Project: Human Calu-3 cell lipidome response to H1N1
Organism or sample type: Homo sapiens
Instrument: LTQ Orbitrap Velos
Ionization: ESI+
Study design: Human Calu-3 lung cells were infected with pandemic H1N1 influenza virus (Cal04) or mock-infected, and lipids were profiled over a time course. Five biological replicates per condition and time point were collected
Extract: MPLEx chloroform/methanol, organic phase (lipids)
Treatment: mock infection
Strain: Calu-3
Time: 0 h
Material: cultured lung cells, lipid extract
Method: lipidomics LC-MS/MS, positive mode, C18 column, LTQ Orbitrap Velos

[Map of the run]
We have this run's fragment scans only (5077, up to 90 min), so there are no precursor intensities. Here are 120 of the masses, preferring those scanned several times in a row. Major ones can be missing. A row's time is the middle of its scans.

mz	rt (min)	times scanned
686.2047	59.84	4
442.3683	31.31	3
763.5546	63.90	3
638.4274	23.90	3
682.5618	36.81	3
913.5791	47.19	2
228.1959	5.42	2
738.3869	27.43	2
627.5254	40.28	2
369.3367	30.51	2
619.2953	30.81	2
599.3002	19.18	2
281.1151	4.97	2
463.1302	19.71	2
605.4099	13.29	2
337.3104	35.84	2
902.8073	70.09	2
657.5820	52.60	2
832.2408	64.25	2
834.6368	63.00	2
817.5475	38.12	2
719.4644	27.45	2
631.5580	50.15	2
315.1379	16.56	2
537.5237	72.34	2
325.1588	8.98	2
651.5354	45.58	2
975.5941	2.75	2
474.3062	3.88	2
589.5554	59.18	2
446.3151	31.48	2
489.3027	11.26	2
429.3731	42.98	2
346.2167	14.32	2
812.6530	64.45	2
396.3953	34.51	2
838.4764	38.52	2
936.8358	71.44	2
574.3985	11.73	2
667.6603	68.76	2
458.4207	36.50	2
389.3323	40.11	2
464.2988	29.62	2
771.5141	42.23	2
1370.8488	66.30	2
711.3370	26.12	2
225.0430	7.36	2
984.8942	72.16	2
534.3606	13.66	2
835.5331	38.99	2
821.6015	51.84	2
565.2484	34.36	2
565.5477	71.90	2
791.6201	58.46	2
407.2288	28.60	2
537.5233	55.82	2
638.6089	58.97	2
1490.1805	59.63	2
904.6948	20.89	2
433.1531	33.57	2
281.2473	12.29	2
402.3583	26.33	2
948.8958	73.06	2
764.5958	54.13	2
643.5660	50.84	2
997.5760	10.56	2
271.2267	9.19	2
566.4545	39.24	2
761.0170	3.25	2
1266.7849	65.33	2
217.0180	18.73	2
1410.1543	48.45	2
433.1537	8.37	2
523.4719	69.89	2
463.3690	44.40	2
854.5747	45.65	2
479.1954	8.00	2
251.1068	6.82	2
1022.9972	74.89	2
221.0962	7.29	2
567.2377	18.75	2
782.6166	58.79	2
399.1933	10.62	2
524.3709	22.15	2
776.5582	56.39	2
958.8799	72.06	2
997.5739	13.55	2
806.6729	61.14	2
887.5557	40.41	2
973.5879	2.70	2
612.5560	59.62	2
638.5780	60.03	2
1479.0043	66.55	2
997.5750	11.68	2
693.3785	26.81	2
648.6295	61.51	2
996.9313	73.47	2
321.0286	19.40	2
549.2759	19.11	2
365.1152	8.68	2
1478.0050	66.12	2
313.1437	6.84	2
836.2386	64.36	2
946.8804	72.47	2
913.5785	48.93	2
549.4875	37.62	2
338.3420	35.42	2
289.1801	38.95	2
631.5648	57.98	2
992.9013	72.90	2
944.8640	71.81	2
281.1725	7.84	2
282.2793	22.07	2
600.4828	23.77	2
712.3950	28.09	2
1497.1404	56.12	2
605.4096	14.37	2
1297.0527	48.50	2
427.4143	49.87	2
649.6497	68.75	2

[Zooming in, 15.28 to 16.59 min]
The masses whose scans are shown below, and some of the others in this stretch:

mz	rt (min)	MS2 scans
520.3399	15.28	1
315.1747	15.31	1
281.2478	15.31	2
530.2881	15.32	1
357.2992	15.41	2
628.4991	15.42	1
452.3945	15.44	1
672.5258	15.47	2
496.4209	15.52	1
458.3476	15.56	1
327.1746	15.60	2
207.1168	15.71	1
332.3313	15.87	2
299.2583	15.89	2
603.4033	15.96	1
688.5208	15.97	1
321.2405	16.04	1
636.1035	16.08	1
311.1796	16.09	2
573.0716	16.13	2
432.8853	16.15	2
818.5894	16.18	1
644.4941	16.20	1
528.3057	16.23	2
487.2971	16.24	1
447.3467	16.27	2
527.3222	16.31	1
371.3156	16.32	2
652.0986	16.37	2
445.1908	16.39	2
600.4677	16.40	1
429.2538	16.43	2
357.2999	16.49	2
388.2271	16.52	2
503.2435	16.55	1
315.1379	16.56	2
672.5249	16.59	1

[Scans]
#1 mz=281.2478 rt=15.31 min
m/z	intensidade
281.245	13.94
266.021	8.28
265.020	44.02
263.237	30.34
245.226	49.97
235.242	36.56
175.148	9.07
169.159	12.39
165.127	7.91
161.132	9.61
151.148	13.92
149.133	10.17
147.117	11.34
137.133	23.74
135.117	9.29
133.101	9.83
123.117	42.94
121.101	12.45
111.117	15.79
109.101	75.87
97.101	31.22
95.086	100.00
Composition C18H33O2+; not identified further.

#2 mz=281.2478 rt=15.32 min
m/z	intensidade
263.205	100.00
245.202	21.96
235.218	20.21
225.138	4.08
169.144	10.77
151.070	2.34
Best ion formula, uncertain: C18H33O2+. Some main peaks are unassigned, so the spectrum may be mixed.

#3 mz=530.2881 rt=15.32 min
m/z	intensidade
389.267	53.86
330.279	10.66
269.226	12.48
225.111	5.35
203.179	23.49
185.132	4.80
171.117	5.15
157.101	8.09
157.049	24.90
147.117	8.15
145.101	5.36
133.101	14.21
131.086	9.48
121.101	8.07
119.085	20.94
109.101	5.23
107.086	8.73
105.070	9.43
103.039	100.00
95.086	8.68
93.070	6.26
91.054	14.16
Likely formula C26H44NO8P ([M+H]+, ion C26H45NO8P+). Likely class: Glycerophospholipids.
Ranked candidates for C26H44NO8P [M+H]+: CCCCCC=CCC=CCC=CCC=CCCCC(=O)OCC(COP(=O)(O)OCCN)OC=O (in silico) (0.07); CCCCCC=CCC=CCC=CCC=CCCCC(=O)OC(COC=O)COP(=O)(O)OCCN (in silico) (0.06); not listed (0.87)

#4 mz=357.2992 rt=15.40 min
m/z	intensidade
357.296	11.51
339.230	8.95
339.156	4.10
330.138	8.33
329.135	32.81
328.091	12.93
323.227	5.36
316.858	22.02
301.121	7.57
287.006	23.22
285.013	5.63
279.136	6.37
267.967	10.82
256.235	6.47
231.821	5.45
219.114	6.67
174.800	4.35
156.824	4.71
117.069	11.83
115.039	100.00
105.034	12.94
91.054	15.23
Likely formula C21H40O4 ([M+H]+, ion C21H41O4+). Likely class: Fatty Acyls.

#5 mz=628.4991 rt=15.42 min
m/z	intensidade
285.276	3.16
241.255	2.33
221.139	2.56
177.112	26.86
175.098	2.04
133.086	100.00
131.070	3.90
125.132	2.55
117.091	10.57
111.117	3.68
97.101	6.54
Likely formula C32H66O10 ([M+NH4]+, ion C32H70NO10+). Likely class: Organooxygen compounds.

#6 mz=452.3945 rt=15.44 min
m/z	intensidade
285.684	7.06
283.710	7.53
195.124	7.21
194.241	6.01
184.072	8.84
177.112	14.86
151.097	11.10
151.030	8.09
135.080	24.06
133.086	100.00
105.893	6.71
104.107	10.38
Likely formula C24H50O6 ([M+NH4]+, ion C24H54NO6+).
Ranked candidates for C24H50O6 [M+NH4]+: CCCCCCCCCCCCCCOCCOCCOCCOCCOCCO (0.39); CCCCCCCOCCOCCOCCOCCOCCOCCCCCCC (0.05); not listed (0.56)

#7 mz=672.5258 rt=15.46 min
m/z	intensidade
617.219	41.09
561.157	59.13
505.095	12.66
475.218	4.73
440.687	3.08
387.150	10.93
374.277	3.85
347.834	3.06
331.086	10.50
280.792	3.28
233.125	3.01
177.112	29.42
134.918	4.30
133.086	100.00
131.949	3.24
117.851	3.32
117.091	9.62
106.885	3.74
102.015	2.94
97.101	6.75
Likely formula C34H70O11 ([M+NH4]+, ion C34H74NO11+).

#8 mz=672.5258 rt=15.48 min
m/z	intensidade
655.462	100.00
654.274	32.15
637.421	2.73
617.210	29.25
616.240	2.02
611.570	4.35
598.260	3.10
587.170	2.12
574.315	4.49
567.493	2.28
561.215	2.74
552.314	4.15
Best ion formula, uncertain: C34H74NO11+. A better scan would help confirm this. Some main peaks are unassigned, so the spectrum may be mixed.

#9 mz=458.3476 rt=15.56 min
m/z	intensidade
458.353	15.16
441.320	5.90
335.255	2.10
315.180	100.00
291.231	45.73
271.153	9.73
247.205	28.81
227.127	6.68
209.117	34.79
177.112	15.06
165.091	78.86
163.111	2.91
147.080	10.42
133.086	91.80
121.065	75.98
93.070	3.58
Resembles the [M+NH4]+ spectrum of MG 18:3 (m/z 370.2952); the precursor differs by +C4H8O2. 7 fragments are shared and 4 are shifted. Formula C25H44O6, [M+NH4]+. Treat the relationship as a lead only.

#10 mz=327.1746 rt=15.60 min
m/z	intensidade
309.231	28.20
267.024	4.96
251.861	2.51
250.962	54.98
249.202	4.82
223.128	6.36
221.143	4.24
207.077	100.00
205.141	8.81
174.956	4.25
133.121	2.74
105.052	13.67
Best ion formula, uncertain: C24H23O+. A better scan would help confirm this. Some main peaks are unassigned, so the spectrum may be mixed.

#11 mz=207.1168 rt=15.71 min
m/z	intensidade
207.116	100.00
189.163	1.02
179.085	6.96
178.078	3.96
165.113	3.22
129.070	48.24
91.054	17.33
Composition C16H15+; not identified further.

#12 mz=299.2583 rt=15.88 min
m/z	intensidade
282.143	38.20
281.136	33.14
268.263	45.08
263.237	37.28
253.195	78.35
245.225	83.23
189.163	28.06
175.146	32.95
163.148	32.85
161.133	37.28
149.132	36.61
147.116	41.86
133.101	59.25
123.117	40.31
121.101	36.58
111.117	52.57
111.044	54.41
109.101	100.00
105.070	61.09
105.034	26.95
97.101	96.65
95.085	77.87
Likely formula C18H34O3 ([M+H]+, ion C18H35O3+).

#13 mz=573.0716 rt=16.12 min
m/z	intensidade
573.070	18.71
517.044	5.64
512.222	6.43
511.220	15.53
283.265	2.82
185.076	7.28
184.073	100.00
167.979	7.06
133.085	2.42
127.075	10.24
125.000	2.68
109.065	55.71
Low-mass fragments fit 127.075 C7H11O2+, 109.065 C7H9O+.

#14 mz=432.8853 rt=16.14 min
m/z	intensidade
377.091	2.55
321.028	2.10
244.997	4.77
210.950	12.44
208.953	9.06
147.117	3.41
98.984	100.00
Reads as inorganic or metal-containing ion.

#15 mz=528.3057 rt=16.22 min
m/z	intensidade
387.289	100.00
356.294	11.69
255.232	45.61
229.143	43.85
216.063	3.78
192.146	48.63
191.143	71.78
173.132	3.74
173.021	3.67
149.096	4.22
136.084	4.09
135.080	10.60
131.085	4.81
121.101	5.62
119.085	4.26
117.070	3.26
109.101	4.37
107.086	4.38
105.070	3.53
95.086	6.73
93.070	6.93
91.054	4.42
Probably LPE 22:5, C27H46NO7P, as [M+H]+.

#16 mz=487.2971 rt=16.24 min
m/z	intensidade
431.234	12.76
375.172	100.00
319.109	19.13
Likely formula C29H43O4P ([M+H]+, ion C29H44O4P+). Likely class: Organic phosphoric acids and derivatives.
Ranked candidates for C29H43O4P [M+H]+: CC(C)(C)c1cc2c(c(C(C)(C)C)c1)OP(=O)(O)Oc1c(cc(C(C)(C)C)cc1C(C)(C)C)C2 (0.47); CC(C)(C)c1ccc2c(C(C)(C)C)c1Cc1c(C(C)(C)C)ccc(c1C(C)(C)C)OP(=O)(O)O2 (0.04); COP1(=O)Oc2c(cc(C(C)(C)C)cc2C(C)(C)C)-c2cc(C(C)(C)C)cc(C(C)(C)C)c2O1 (0.04); CC(C)(C)c1cc2c(c(C(C)(C)C)c1)Cc1c(cc(C(C)(C)C)cc1C(C)(C)C)OP(=O)(O)O2 (0.04); not listed (0.41)

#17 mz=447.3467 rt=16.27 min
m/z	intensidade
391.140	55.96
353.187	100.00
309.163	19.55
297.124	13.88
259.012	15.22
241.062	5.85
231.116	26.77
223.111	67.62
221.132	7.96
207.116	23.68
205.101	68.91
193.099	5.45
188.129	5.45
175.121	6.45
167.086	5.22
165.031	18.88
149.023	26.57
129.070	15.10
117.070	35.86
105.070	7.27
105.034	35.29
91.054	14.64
Likely formula C28H46O4 ([M+H]+, ion C28H47O4+).

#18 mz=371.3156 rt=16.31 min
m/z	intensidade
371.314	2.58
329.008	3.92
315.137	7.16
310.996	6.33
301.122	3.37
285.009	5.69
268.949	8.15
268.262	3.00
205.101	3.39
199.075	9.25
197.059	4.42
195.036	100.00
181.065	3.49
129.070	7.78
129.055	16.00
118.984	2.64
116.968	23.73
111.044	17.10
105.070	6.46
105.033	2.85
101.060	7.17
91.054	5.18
Composition C22H43O4+; not identified further. Some main peaks are unassigned, so the spectrum may be mixed.

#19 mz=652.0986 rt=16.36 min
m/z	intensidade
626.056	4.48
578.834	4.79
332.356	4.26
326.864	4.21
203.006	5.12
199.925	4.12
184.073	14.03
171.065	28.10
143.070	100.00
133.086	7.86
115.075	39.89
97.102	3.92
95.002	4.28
Low-mass fragments fit 171.065 C8H11O4+, 143.070 C7H11O3+, 133.086 C6H13O3+, 115.075 C6H11O2+.

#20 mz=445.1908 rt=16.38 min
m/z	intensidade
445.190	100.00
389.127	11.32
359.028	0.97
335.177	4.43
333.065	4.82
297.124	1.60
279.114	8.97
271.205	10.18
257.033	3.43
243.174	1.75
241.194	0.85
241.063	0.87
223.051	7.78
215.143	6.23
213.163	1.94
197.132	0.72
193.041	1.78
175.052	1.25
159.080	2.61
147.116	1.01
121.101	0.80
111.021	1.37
Tentative formulas, best first: C21H35O6P2+, score 0.16. Precursor loses C4H8 to 389.127. Low-mass fragments fit 147.116 C11H15+, 121.101 C9H13+.

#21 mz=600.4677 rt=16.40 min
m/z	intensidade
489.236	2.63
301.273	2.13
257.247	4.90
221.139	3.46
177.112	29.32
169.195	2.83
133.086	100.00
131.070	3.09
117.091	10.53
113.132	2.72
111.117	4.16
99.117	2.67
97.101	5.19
Polidocanol, CCCCCCCCCCCCOCCOCCOCCOCCOCCOCCOCCOCCOCCO or a close isomer (C30H62O10, [M+NH4]+). Likely class: Organooxygen compounds.

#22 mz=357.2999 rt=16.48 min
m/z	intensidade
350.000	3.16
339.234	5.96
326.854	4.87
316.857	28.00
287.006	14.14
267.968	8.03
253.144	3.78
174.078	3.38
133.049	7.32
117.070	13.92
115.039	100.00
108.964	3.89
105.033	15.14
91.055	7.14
Likely formula C21H40O4 ([M+H]+, ion C21H41O4+). Likely class: Fatty Acyls.

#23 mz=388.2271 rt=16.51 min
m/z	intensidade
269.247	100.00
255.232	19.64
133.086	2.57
Tentative formulas, best first: C18H34N3O4S+, score 0.31.

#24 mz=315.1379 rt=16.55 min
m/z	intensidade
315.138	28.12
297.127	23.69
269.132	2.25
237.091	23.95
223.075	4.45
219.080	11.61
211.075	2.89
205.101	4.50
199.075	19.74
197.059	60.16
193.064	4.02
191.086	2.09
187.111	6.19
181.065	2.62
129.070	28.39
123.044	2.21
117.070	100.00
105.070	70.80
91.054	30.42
Best ion formula, uncertain: C22H19O2+.

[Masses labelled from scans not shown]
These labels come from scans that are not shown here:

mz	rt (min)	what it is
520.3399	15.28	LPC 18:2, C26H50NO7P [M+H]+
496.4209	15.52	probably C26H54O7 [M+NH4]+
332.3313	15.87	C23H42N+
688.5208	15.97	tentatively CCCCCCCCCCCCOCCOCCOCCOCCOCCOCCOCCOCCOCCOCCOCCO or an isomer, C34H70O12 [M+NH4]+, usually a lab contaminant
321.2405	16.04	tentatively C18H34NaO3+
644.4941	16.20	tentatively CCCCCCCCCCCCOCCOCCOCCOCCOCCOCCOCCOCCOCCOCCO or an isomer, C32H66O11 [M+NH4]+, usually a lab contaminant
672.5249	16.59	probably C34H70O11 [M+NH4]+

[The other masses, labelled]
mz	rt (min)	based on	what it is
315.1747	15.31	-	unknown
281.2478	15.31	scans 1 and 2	C18H33O2+
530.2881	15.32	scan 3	probably C26H44NO8P [M+H]+
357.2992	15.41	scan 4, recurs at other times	probably C21H40O4 [M+H]+ (perhaps background, or a peak's tail)
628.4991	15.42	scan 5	probably C32H66O10 [M+NH4]+
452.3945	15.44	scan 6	probably C24H50O6 [M+NH4]+
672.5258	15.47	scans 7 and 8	probably C34H70O11 [M+NH4]+
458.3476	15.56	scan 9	probably C25H44O6 [M+NH4]+
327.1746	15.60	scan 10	tentatively C24H23O+ (the spectrum may be mixed)
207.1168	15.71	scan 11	C16H15+
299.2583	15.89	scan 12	probably C18H34O3 [M+H]+
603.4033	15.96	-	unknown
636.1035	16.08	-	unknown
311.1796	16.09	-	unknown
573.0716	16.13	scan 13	unknown
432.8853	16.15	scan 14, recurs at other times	probably an inorganic or metal-containing ion (perhaps background, or a peak's tail)
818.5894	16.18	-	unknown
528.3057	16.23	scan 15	likely LPE 22:5, C27H46NO7P [M+H]+
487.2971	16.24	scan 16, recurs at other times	probably C29H43O4P [M+H]+ (perhaps background, or a peak's tail)
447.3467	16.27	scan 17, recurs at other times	probably C28H46O4 [M+H]+ (perhaps background, or a peak's tail)
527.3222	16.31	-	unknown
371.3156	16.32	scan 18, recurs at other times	probably C22H43O4+ (the spectrum may be mixed) (perhaps background, or a peak's tail)
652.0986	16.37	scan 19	unknown
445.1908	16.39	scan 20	unknown
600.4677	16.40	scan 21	Polidocanol or an isomer, C30H62O10 [M+NH4]+, usually a lab contaminant
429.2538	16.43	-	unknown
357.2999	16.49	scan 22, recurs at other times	probably C21H40O4 [M+H]+ (perhaps background, or a peak's tail)
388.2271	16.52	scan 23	unknown
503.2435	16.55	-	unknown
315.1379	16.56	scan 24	tentatively C22H19O2+